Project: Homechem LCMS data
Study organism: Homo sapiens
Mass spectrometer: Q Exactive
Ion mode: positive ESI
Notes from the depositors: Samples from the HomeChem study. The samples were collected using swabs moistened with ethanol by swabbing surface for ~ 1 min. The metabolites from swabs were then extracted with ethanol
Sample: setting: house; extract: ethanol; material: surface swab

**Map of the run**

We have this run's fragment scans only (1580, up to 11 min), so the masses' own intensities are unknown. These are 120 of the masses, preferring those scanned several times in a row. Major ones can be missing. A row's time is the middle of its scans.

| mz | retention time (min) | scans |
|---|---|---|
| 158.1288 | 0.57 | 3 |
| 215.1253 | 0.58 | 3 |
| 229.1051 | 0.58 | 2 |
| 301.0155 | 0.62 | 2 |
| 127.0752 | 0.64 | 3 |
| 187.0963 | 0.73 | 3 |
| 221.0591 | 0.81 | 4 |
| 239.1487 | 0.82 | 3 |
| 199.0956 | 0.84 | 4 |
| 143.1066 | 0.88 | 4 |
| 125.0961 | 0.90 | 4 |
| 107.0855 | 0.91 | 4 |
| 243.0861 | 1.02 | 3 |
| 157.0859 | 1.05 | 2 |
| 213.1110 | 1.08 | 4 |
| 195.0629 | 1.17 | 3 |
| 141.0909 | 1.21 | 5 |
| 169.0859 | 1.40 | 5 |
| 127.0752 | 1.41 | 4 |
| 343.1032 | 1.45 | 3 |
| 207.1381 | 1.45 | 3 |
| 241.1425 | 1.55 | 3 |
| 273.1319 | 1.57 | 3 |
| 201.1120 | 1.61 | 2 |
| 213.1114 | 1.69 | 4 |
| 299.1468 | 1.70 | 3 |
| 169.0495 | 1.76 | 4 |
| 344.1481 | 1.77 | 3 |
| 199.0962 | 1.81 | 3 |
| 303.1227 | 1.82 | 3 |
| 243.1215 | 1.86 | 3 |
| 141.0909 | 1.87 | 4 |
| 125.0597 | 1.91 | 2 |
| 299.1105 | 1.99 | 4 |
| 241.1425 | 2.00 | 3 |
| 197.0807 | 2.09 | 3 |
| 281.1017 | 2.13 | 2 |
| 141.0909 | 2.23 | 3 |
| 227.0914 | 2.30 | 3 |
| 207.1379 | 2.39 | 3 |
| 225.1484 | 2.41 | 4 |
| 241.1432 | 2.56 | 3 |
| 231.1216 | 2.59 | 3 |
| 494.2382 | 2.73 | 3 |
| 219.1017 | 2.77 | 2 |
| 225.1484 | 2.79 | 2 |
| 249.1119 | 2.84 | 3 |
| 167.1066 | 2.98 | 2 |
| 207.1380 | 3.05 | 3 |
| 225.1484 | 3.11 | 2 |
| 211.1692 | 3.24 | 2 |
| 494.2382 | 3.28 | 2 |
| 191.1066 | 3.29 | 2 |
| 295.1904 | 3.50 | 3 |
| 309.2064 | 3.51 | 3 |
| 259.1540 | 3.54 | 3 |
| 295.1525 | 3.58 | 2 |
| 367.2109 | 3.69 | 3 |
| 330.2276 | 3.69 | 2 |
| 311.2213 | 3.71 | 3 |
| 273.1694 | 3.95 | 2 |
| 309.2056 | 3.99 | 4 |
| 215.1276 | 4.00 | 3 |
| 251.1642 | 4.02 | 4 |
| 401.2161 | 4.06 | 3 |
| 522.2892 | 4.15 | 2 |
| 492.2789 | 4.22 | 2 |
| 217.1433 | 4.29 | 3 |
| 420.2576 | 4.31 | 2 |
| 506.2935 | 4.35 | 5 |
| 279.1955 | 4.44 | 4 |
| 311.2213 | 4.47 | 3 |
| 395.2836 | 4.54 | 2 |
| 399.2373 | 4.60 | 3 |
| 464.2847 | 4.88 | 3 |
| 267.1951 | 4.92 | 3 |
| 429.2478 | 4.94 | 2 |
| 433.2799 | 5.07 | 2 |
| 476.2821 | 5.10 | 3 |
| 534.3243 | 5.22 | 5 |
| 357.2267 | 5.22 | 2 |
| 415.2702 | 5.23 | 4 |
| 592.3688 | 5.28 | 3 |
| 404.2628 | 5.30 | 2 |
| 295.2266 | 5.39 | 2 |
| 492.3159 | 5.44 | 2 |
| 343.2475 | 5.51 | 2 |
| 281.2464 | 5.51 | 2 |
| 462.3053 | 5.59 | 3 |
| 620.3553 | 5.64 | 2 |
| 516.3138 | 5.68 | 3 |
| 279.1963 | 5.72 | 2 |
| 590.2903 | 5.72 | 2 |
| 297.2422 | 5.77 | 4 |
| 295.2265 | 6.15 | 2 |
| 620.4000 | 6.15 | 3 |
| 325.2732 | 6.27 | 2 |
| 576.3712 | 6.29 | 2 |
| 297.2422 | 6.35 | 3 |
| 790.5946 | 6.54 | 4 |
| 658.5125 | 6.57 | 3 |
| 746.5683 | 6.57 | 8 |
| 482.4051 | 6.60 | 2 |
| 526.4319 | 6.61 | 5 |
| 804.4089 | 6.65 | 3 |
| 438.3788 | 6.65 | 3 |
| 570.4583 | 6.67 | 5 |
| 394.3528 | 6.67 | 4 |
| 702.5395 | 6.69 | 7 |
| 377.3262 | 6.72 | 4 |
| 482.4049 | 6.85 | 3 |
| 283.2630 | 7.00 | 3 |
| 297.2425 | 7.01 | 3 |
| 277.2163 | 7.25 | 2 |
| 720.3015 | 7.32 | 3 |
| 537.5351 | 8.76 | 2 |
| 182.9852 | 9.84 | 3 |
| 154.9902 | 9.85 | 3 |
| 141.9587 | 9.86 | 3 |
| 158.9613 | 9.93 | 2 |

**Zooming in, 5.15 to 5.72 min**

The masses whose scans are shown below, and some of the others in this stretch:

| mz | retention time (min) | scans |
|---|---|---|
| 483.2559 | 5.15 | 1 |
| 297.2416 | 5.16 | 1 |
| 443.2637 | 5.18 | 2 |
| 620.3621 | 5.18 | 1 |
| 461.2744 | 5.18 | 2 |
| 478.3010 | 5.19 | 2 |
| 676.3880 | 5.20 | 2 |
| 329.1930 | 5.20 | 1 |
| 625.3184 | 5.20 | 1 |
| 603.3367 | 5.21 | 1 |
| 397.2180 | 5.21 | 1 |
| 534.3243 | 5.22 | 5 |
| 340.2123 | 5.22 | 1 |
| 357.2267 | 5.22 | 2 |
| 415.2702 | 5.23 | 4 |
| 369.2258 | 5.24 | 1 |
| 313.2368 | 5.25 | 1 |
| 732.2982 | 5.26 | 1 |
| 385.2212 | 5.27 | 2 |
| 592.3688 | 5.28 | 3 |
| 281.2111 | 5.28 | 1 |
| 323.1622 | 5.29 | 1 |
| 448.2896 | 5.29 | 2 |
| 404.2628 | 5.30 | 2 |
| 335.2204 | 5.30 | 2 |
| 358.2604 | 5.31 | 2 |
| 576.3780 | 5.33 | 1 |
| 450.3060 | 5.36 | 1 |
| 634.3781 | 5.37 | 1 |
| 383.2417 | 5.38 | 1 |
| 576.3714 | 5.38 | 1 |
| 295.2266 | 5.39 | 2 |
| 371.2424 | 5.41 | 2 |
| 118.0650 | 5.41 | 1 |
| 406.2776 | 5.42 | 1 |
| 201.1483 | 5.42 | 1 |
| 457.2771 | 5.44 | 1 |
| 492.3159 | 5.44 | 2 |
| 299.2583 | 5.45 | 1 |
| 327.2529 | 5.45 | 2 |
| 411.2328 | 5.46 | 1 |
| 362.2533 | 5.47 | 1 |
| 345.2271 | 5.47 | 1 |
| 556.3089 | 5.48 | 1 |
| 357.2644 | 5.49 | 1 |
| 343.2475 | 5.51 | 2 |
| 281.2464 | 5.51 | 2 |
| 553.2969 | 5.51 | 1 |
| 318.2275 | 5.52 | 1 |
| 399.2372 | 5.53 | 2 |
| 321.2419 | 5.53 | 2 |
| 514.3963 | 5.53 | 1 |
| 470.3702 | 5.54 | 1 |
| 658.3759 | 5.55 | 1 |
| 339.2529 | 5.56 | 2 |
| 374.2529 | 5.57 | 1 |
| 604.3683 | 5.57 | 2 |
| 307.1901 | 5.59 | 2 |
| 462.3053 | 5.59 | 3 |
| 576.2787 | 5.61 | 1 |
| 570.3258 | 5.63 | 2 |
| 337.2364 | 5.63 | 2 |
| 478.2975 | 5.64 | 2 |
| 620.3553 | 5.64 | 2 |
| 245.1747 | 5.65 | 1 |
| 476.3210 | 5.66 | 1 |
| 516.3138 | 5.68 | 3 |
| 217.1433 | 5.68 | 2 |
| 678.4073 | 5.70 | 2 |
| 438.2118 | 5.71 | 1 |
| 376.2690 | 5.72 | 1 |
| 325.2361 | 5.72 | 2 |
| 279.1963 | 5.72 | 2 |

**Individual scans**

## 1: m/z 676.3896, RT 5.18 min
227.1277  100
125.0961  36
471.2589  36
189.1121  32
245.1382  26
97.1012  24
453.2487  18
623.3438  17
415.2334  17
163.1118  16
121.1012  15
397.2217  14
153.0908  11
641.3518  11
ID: Tentative composition C33H58NO13+. Another ion of the same compound would help confirm this. Estimated probability 0.58.
Fragment ions: 97.1012 = C7H13+; 153.0908 = C9H13O2+; 163.1118 = C11H15O+; 189.1121 = C9H17O4+; 227.1277 = C12H19O4+; 245.1382 = C12H21O5+; 397.2217 = C21H33O7+; 415.2334 = C21H35O8+; 453.2487 = C24H37O8+; 471.2589 = C24H39O9+; 623.3438 = C33H51O11+; 641.3518 = C33H53O12+

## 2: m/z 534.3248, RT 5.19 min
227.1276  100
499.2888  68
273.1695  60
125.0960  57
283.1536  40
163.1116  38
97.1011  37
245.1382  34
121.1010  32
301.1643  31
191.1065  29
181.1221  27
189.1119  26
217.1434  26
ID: Neutral losses: H2O + NH3 to 499.2888. Fragments with one fitting formula: 163.1116 C11H15O+, 97.1011 C7H13+. Ranked ion formulas (unconfirmed): C30H48NO5S+, score 0.47; C26H48NO10+, score 0.11. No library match.

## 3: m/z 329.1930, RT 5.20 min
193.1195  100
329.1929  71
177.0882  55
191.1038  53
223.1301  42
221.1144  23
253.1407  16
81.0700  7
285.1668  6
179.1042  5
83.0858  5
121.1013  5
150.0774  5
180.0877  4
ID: Fragments with one fitting formula: 81.0700 C6H9+. No confident formula. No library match.

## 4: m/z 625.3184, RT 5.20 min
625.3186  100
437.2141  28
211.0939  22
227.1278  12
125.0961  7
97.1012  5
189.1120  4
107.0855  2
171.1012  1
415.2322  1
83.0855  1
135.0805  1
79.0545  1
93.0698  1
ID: Tentative composition C30H50NaO12+.
Fragment ions: 83.0855 = C6H11+; 97.1012 = C7H13+; 107.0855 = C8H11+; 171.1012 = C9H15O3+; 189.1120 = C9H17O4+; 211.0939 = C9H16NaO4+; 227.1278 = C12H19O4+; 415.2322 = C21H35O8+; 437.2141 = C21H34NaO8+; 625.3186 = C30H50NaO12+ precursor

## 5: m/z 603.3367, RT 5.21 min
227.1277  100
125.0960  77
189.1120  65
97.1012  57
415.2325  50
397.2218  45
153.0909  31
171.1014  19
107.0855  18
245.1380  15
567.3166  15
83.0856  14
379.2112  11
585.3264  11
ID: Tentative composition C30H51O12+.
Fragment ions: 83.0856 = C6H11+; 97.1012 = C7H13+; 107.0855 = C8H11+; 153.0909 = C9H13O2+; 171.1014 = C9H15O3+; 189.1120 = C9H17O4+; 227.1277 = C12H19O4+; 245.1380 = C12H21O5+; 379.2112 = C21H31O6+; 397.2218 = C21H33O7+; 415.2325 = C21H35O8+; 567.3166 = C30H47O10+; 585.3264 = C30H49O11+

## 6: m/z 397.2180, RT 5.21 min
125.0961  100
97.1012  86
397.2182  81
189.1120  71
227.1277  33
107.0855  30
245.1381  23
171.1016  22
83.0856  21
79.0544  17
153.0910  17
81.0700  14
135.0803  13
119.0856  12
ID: Fragments with one fitting formula: 171.1016 C9H15O3+, 119.0856 C9H11+, 107.0855 C8H11+, 97.1012 C7H13+, 83.0856 C6H11+, 81.0700 C6H9+, 79.0544 C6H7+. No confident formula. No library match.

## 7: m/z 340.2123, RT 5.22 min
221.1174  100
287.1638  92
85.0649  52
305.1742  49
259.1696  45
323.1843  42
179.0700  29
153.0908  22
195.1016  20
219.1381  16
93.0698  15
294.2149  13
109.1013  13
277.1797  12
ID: Tentative composition C18H30NO5+. Estimated probability 0.77.
Fragment ions: 85.0649 = C5H9O+; 93.0698 = C7H9+; 109.1013 = C8H13+; 153.0908 = C9H13O2+; 179.0700 = C10H11O3+; 195.1016 = C11H15O3+; 219.1381 = C14H19O2+; 221.1174 = C13H17O3+; 259.1696 = C17H23O2+; 277.1797 = C17H25O3+; 287.1638 = C18H23O3+; 305.1742 = C18H25O4+; 323.1843 = C18H27O5+

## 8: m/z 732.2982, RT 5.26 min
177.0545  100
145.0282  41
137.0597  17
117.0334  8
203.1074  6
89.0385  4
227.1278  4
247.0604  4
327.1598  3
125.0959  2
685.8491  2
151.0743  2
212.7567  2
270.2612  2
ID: Tentatively COc1cc(C=CC(=O)OCC(Cc2ccc(O)c(OC)c2)C(COC(=O)C=Cc2ccc(O)c(OC)c2)Cc2ccc(O)c(OC)c2)ccc1O (C40H42O12, [M+NH4]+). Estimated probability 0.65.
Structure candidates for C40H42O12 [M+NH4]+, most likely first: COc1cc(C=CC(=O)OCC(Cc2ccc(O)c(OC)c2)C(COC(=O)C=Cc2ccc(O)c(OC)c2)Cc2ccc(O)c(OC)c2)ccc1O, p=0.65; COc1ccc(C=CC(=O)OCC(Cc2ccc(O)c(OC)c2)C(COC(=O)C=Cc2ccc(O)c(OC)c2)Cc2ccc(O)c(OC)c2)cc1O, p=0.07; other, p=0.28
Fragment ions: 89.0385 = C7H5+; 117.0334 = C8H5O+; 137.0597 = C8H9O2+; 145.0282 = C9H5O2+; 177.0545 = C10H9O3+; 203.1074 = C13H15O2+

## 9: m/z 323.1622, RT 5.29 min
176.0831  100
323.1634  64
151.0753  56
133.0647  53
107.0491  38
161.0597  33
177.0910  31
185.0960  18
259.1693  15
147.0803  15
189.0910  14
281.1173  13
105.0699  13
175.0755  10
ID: Fragments with one fitting formula: 107.0491 C7H7O+, 105.0699 C8H9+. No confident formula. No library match.

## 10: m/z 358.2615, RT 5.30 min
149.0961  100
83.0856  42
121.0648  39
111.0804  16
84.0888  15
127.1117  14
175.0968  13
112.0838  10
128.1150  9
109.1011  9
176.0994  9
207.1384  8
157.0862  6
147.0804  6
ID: Fragments with one fitting formula: 157.0862 C8H13O3+, 149.0961 C10H13O+, 127.1117 C8H15O+, 121.0648 C8H9O+, 111.0804 C7H11O+, 109.1011 C8H13+, 83.0856 C6H11+. No confident formula. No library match.

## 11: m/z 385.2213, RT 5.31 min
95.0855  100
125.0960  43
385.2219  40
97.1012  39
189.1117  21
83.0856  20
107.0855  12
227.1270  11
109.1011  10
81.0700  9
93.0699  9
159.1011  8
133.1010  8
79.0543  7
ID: Ranked ion formulas (unconfirmed): C20H33O7+, score 0.82. Assuming C20H33O7+: fragments: 227.1270 C12H19O4+, 189.1117 C9H17O4+, 159.1011 C8H15O3+, 133.1010 C10H13+, 109.1011 C8H13+, 107.0855 C8H11+, 97.1012 C7H13+, 95.0855 C7H11+, 93.0699 C7H9+, 83.0856 C6H11+, 81.0700 C6H9+, 79.0543 C6H7+. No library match.

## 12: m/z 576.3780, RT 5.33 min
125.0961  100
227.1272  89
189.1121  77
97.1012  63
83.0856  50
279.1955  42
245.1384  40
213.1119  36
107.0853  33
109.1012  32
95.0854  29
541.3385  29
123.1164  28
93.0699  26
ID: Fragments with one fitting formula: 123.1164 C9H15+, 109.1012 C8H13+, 107.0853 C8H11+, 97.1012 C7H13+, 95.0854 C7H11+, 93.0699 C7H9+, 83.0856 C6H11+. No confident formula. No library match.

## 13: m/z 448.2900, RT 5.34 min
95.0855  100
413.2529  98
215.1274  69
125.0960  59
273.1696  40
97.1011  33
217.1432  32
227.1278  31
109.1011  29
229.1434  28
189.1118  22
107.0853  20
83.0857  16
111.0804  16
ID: Tentative composition C22H42NO8+. Estimated probability 0.62.
Fragment ions: 83.0857 = C6H11+; 95.0855 = C7H11+; 97.1011 = C7H13+; 107.0853 = C8H11+; 109.1011 = C8H13+; 111.0804 = C7H11O+; 189.1118 = C9H17O4+; 215.1274 = C11H19O4+; 217.1432 = C11H21O4+; 227.1278 = C12H19O4+; 229.1434 = C12H21O4+; 273.1696 = C14H25O5+; 413.2529 = C22H37O7+

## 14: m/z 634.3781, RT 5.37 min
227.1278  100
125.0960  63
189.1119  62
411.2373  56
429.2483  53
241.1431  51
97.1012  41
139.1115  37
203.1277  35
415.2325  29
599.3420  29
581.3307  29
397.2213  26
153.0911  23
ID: Tentative composition C31H56NO12+.
Fragment ions: 97.1012 = C7H13+; 139.1115 = C9H15O+; 153.0911 = C9H13O2+; 189.1119 = C9H17O4+; 203.1277 = C10H19O4+; 227.1278 = C12H19O4+; 241.1431 = C13H21O4+; 397.2213 = C21H33O7+; 411.2373 = C22H35O7+; 415.2325 = C21H35O8+; 429.2483 = C22H37O8+; 581.3307 = C31H49O10+; 599.3420 = C31H51O11+

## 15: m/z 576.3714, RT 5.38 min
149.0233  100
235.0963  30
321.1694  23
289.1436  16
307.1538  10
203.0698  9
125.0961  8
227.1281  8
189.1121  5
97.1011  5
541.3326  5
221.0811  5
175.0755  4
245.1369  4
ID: Tentative composition C29H54NO10+. This scan alone may not settle the call. Estimated probability 0.64.
Fragment ions: 97.1011 = C7H13+; 149.0233 = C8H5O3+; 175.0755 = C11H11O2+; 189.1121 = C9H17O4+; 203.0698 = C12H11O3+; 221.0811 = C12H13O4+; 227.1281 = C12H19O4+; 235.0963 = C13H15O4+; 289.1436 = C17H21O4+; 307.1538 = C17H23O5+

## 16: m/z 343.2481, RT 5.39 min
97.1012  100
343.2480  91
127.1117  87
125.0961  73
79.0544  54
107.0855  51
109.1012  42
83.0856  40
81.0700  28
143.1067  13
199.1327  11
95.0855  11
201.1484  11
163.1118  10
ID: Tentative composition C19H35O5+.
Fragment ions: 79.0544 = C6H7+; 81.0700 = C6H9+; 83.0856 = C6H11+; 95.0855 = C7H11+; 97.1012 = C7H13+; 107.0855 = C8H11+; 109.1012 = C8H13+; 127.1117 = C8H15O+; 143.1067 = C8H15O2+; 163.1118 = C11H15O+; 199.1327 = C11H19O3+; 201.1484 = C11H21O3+; 343.2480 = C19H35O5+ precursor

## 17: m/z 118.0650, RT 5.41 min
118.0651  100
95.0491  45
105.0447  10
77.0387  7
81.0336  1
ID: Tentative composition C8H8N+.

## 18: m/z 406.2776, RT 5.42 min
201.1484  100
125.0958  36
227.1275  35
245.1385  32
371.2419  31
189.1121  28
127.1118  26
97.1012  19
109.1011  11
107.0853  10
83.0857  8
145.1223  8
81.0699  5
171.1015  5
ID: Tentative composition C20H40NO7+.
Fragment ions: 81.0699 = C6H9+; 83.0857 = C6H11+; 97.1012 = C7H13+; 107.0853 = C8H11+; 109.1011 = C8H13+; 127.1118 = C8H15O+; 145.1223 = C8H17O2+; 171.1015 = C9H15O3+; 189.1121 = C9H17O4+; 201.1484 = C11H21O3+; 245.1385 = C12H21O5+; 371.2419 = C20H35O6+

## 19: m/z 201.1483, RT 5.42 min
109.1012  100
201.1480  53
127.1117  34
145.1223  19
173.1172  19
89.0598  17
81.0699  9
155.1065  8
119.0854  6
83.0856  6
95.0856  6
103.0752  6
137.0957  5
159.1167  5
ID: C11H21O3+; most likely C11H20O3 as [M+H]+. No structure assigned. Estimated probability 0.86.
Fragment ions: 81.0699 = C6H9+; 83.0856 = C6H11+; 95.0856 = C7H11+; 103.0752 = C5H11O2+; 109.1012 = C8H13+; 119.0854 = C9H11+; 127.1117 = C8H15O+; 137.0957 = C9H13O+; 145.1223 = C8H17O2+; 155.1065 = C9H15O2+; 173.1172 = C9H17O3+; 201.1480 = C11H21O3+ precursor

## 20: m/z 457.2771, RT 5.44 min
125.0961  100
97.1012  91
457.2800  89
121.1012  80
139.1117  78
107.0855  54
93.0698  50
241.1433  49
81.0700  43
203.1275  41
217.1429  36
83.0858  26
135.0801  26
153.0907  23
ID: Tentative composition C24H41O8+. Estimated probability 0.63.
Fragment ions: 81.0700 = C6H9+; 83.0858 = C6H11+; 93.0698 = C7H9+; 97.1012 = C7H13+; 107.0855 = C8H11+; 139.1117 = C9H15O+; 153.0907 = C9H13O2+; 203.1275 = C10H19O4+; 217.1429 = C11H21O4+; 241.1433 = C13H21O4+; 457.2800 = C24H41O8+ precursor

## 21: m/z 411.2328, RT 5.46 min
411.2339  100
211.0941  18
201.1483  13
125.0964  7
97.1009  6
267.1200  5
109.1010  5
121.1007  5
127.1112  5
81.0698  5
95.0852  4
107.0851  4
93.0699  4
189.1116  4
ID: Tentative composition C20H36NaO7+.
Fragment ions: 81.0698 = C6H9+; 93.0699 = C7H9+; 95.0852 = C7H11+; 97.1009 = C7H13+; 107.0851 = C8H11+; 109.1010 = C8H13+; 127.1112 = C8H15O+; 189.1116 = C9H17O4+; 201.1483 = C11H21O3+; 211.0941 = C9H16NaO4+; 267.1200 = C12H20NaO5+; 411.2339 = C20H36NaO7+ precursor

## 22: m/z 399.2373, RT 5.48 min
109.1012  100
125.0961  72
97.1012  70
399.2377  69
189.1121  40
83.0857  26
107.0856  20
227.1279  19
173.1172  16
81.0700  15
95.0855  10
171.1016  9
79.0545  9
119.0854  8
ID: C21H35O7+; most likely C21H34O7 as [M+H]+. No structure assigned. Estimated probability 0.74.
Fragment ions: 79.0545 = C6H7+; 81.0700 = C6H9+; 83.0857 = C6H11+; 95.0855 = C7H11+; 97.1012 = C7H13+; 107.0856 = C8H11+; 109.1012 = C8H13+; 119.0854 = C9H11+; 171.1016 = C9H15O3+; 173.1172 = C9H17O3+; 189.1121 = C9H17O4+; 227.1279 = C12H19O4+; 399.2377 = C21H35O7+ precursor

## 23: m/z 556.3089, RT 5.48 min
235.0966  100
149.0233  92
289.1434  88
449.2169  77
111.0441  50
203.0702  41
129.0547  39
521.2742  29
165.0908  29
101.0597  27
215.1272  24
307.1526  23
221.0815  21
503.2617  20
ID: C28H46NO10+; most likely C28H42O10 as [M+NH4]+. No structure assigned. Estimated probability 0.77.
Fragment ions: 101.0597 = C5H9O2+; 111.0441 = C6H7O2+; 129.0547 = C6H9O3+; 149.0233 = C8H5O3+; 165.0908 = C10H13O2+; 203.0702 = C12H11O3+; 215.1272 = C11H19O4+; 221.0815 = C12H13O4+; 235.0966 = C13H15O4+; 289.1434 = C17H21O4+; 307.1526 = C17H23O5+; 503.2617 = C28H39O8+; 521.2742 = C28H41O9+

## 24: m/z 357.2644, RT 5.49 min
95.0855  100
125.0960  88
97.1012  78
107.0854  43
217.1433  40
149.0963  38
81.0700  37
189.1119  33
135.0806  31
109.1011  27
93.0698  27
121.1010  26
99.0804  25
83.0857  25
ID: C20H37O5+; most likely C20H36O5 as [M+H]+. No structure assigned. Estimated probability 0.76.
Fragment ions: 81.0700 = C6H9+; 83.0857 = C6H11+; 93.0698 = C7H9+; 95.0855 = C7H11+; 97.1012 = C7H13+; 99.0804 = C6H11O+; 107.0854 = C8H11+; 109.1011 = C8H13+; 149.0963 = C10H13O+; 189.1119 = C9H17O4+; 217.1433 = C11H21O4+

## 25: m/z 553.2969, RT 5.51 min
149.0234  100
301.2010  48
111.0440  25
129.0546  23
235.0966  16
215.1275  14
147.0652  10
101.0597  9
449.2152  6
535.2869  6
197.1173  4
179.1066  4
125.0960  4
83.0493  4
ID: C29H45O10+; most likely C29H44O10 as [M+H]+. No structure assigned. Estimated probability 0.88.
Fragment ions: 101.0597 = C5H9O2+; 111.0440 = C6H7O2+; 129.0546 = C6H9O3+; 147.0652 = C6H11O4+; 149.0234 = C8H5O3+; 179.1066 = C11H15O2+; 197.1173 = C11H17O3+; 215.1275 = C11H19O4+; 235.0966 = C13H15O4+; 301.2010 = C16H29O5+; 449.2152 = C24H33O8+

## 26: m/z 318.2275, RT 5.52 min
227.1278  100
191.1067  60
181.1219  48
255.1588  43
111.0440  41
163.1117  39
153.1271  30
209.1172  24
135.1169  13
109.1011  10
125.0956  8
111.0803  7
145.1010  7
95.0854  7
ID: C16H32NO5+; most likely C16H28O5 as [M+NH4]+. No structure assigned. Much of the strong signal is not assigned to this ion.

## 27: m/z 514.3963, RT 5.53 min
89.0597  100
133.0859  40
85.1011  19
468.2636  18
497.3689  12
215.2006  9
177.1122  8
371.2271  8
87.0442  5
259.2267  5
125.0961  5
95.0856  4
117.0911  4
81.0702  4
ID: Neutral losses: NH3 to 497.3689. Fragments with one fitting formula: 133.0859 C6H13O3+, 89.0597 C4H9O2+, 87.0442 C4H7O2+, 85.1011 C6H13+. Commonly read as 133.0859 (polyethylene glycol unit), 89.0597 (polyethylene glycol unit), though other structures fit. No confident formula. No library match.

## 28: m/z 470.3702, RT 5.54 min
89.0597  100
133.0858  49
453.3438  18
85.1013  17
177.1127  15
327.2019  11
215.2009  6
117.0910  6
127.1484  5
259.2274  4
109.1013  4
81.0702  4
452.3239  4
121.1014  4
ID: Tentatively CCCCCCCCCOCCOCCOCCOCCOCCOCCOCCO (C23H48O8, [M+NH4]+). Estimated probability 0.61. Likely class: Organooxygen compounds.
Structure candidates for C23H48O8 [M+NH4]+, most likely first: CCCCCCCCCOCCOCCOCCOCCOCCOCCOCCO, p=0.61; other, p=0.39
Fragment ions: 85.1013 = C6H13+; 89.0597 = C4H9O2+; 109.1013 = C8H13+; 117.0910 = C6H13O2+; 127.1484 = C9H19+; 133.0858 = C6H13O3+; 177.1127 = C8H17O4+; 215.2009 = C13H27O2+; 327.2019 = C14H31O8+; 453.3438 = C23H49O8+

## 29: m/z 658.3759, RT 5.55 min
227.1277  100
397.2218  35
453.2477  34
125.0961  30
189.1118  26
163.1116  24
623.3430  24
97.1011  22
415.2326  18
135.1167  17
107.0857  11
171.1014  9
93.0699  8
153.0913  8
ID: Tentative composition C33H56NO12+. This scan alone may not settle the call. Estimated probability 0.67.
Fragment ions: 93.0699 = C7H9+; 97.1011 = C7H13+; 107.0857 = C8H11+; 135.1167 = C10H15+; 153.0913 = C9H13O2+; 163.1116 = C11H15O+; 171.1014 = C9H15O3+; 189.1118 = C9H17O4+; 227.1277 = C12H19O4+; 397.2218 = C21H33O7+; 415.2326 = C21H35O8+; 453.2477 = C24H37O8+; 623.3430 = C33H51O11+

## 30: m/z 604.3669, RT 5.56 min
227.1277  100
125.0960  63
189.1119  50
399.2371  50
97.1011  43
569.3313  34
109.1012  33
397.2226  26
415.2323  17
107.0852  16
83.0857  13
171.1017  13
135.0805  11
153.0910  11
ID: Tentative composition C30H54NO11+.
Fragment ions: 83.0857 = C6H11+; 97.1011 = C7H13+; 107.0852 = C8H11+; 109.1012 = C8H13+; 153.0910 = C9H13O2+; 171.1017 = C9H15O3+; 189.1119 = C9H17O4+; 227.1277 = C12H19O4+; 397.2226 = C21H33O7+; 399.2371 = C21H35O7+; 415.2323 = C21H35O8+; 569.3313 = C30H49O10+

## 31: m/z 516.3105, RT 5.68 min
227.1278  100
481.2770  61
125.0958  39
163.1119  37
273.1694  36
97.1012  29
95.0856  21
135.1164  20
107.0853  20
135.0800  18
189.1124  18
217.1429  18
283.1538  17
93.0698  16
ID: Fragments with one fitting formula: 163.1119 C11H15O+, 135.1164 C10H15+, 107.0853 C8H11+, 97.1012 C7H13+, 95.0856 C7H11+, 93.0698 C7H9+. No confident formula. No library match.

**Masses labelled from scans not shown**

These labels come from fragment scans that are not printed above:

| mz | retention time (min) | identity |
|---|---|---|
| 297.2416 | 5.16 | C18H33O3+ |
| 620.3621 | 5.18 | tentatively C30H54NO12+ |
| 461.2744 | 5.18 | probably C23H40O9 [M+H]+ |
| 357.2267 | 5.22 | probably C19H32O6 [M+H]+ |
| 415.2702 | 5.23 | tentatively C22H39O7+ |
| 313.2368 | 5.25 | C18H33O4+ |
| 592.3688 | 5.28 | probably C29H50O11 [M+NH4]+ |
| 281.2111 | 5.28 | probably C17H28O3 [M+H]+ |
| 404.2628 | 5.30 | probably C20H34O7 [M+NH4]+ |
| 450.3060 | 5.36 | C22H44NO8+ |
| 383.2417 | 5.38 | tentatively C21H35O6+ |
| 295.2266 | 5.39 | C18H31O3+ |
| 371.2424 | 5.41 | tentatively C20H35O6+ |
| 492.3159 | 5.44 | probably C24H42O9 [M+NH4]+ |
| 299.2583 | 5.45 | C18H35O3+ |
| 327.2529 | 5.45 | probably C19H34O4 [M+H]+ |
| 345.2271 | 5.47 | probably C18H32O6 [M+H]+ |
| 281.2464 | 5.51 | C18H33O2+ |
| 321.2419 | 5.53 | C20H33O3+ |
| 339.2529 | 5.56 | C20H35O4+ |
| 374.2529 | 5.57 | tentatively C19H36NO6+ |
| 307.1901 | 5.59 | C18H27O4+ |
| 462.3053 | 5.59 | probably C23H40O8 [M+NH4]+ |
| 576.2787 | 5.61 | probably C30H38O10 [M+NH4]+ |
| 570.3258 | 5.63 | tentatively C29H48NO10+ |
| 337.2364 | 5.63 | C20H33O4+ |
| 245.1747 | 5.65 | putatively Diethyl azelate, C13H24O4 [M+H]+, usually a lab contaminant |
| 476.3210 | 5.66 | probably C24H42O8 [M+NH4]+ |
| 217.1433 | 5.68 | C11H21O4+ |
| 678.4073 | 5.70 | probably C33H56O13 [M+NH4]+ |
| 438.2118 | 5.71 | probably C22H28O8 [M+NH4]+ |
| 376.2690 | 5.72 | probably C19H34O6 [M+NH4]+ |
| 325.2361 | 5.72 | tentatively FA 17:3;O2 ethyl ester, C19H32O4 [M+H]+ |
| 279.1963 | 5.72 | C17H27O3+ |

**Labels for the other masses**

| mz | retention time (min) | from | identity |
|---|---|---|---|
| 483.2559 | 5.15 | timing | probably [M+Na]+ of the molecule that gives 461.2744 (C23H40O9) |
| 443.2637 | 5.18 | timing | probably [M+H-H2O]+ of the molecule that gives 461.2744 (C23H40O9) |
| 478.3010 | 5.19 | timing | probably [M+NH4]+ of the molecule that gives 461.2744 (C23H40O9) |
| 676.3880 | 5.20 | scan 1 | tentatively C33H58NO13+ |
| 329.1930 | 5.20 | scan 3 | unknown |
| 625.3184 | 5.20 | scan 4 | tentatively C30H50NaO12+ |
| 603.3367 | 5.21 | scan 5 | tentatively C30H51O12+ |
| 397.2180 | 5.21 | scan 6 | unknown |
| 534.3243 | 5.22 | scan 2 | unknown |
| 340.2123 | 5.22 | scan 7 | tentatively C18H30NO5+ |
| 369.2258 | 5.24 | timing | probably [M+H-H2O]+ of the molecule that gives 404.2628 (C20H34O7) |
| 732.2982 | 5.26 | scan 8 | tentatively COc1cc(C=CC(=O)OCC(Cc2ccc(O)c(OC)c2)C(COC(=O)C=Cc2ccc(O)c(OC)c2)Cc2ccc(O)c(OC)c2)ccc1O, C40H42O12 [M+NH4]+ |
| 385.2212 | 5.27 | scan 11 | unknown |
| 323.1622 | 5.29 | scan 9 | unknown |
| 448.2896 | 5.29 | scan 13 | tentatively C22H42NO8+ |
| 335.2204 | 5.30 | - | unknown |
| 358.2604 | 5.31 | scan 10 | unknown |
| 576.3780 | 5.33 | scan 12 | unknown |
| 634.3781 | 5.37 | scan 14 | tentatively C31H56NO12+ |
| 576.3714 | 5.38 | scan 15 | tentatively C29H54NO10+ |
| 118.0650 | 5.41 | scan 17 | tentatively C8H8N+ |
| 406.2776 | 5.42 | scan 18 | tentatively C20H40NO7+ |
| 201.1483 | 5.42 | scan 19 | probably C11H20O3 [M+H]+ |
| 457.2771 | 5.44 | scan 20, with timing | probably [M+H-H2O]+ of the molecule that gives 492.3159 (C24H42O9) |
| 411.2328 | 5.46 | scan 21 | tentatively C20H36NaO7+ |
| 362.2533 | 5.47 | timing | probably [M+NH4]+ of the molecule that gives 345.2271 (C18H32O6) |
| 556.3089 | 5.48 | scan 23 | probably C28H42O10 [M+NH4]+ |
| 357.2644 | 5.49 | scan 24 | probably C20H36O5 [M+H]+ |
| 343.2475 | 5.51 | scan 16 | tentatively C19H35O5+ |
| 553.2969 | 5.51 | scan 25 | probably C29H44O10 [M+H]+ |
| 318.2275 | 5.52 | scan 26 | probably C16H28O5 [M+NH4]+ (the spectrum may be mixed) |
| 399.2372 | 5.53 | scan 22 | probably C21H34O7 [M+H]+ |
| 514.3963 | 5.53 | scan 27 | unknown |
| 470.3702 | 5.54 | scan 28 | tentatively CCCCCCCCCOCCOCCOCCOCCOCCOCCOCCO, C23H48O8 [M+NH4]+, usually a lab contaminant |
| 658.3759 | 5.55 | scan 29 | tentatively C33H56NO12+ |
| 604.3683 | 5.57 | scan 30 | tentatively C30H54NO11+ |
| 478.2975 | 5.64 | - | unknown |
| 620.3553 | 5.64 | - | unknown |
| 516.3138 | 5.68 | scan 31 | unknown |

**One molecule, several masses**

- At 5.18 min, 4 masses probably come from one molecule, C23H40O9: 461.2744 [M+H]+, 483.2559 [M+Na]+, 478.3010 [M+NH4]+ and 443.2637 [M+H-H2O]+.
- At 5.30 min, 2 masses probably come from one molecule, C20H34O7: 404.2628 [M+NH4]+ and 369.2258 [M+H-H2O]+.
- At 5.44 min, 2 masses probably come from one molecule, C24H42O9: 492.3159 [M+NH4]+ and 457.2771 [M+H-H2O]+.
- At 5.47 min, 2 masses probably come from one molecule, C18H32O6: 345.2271 [M+H]+ and 362.2533 [M+NH4]+.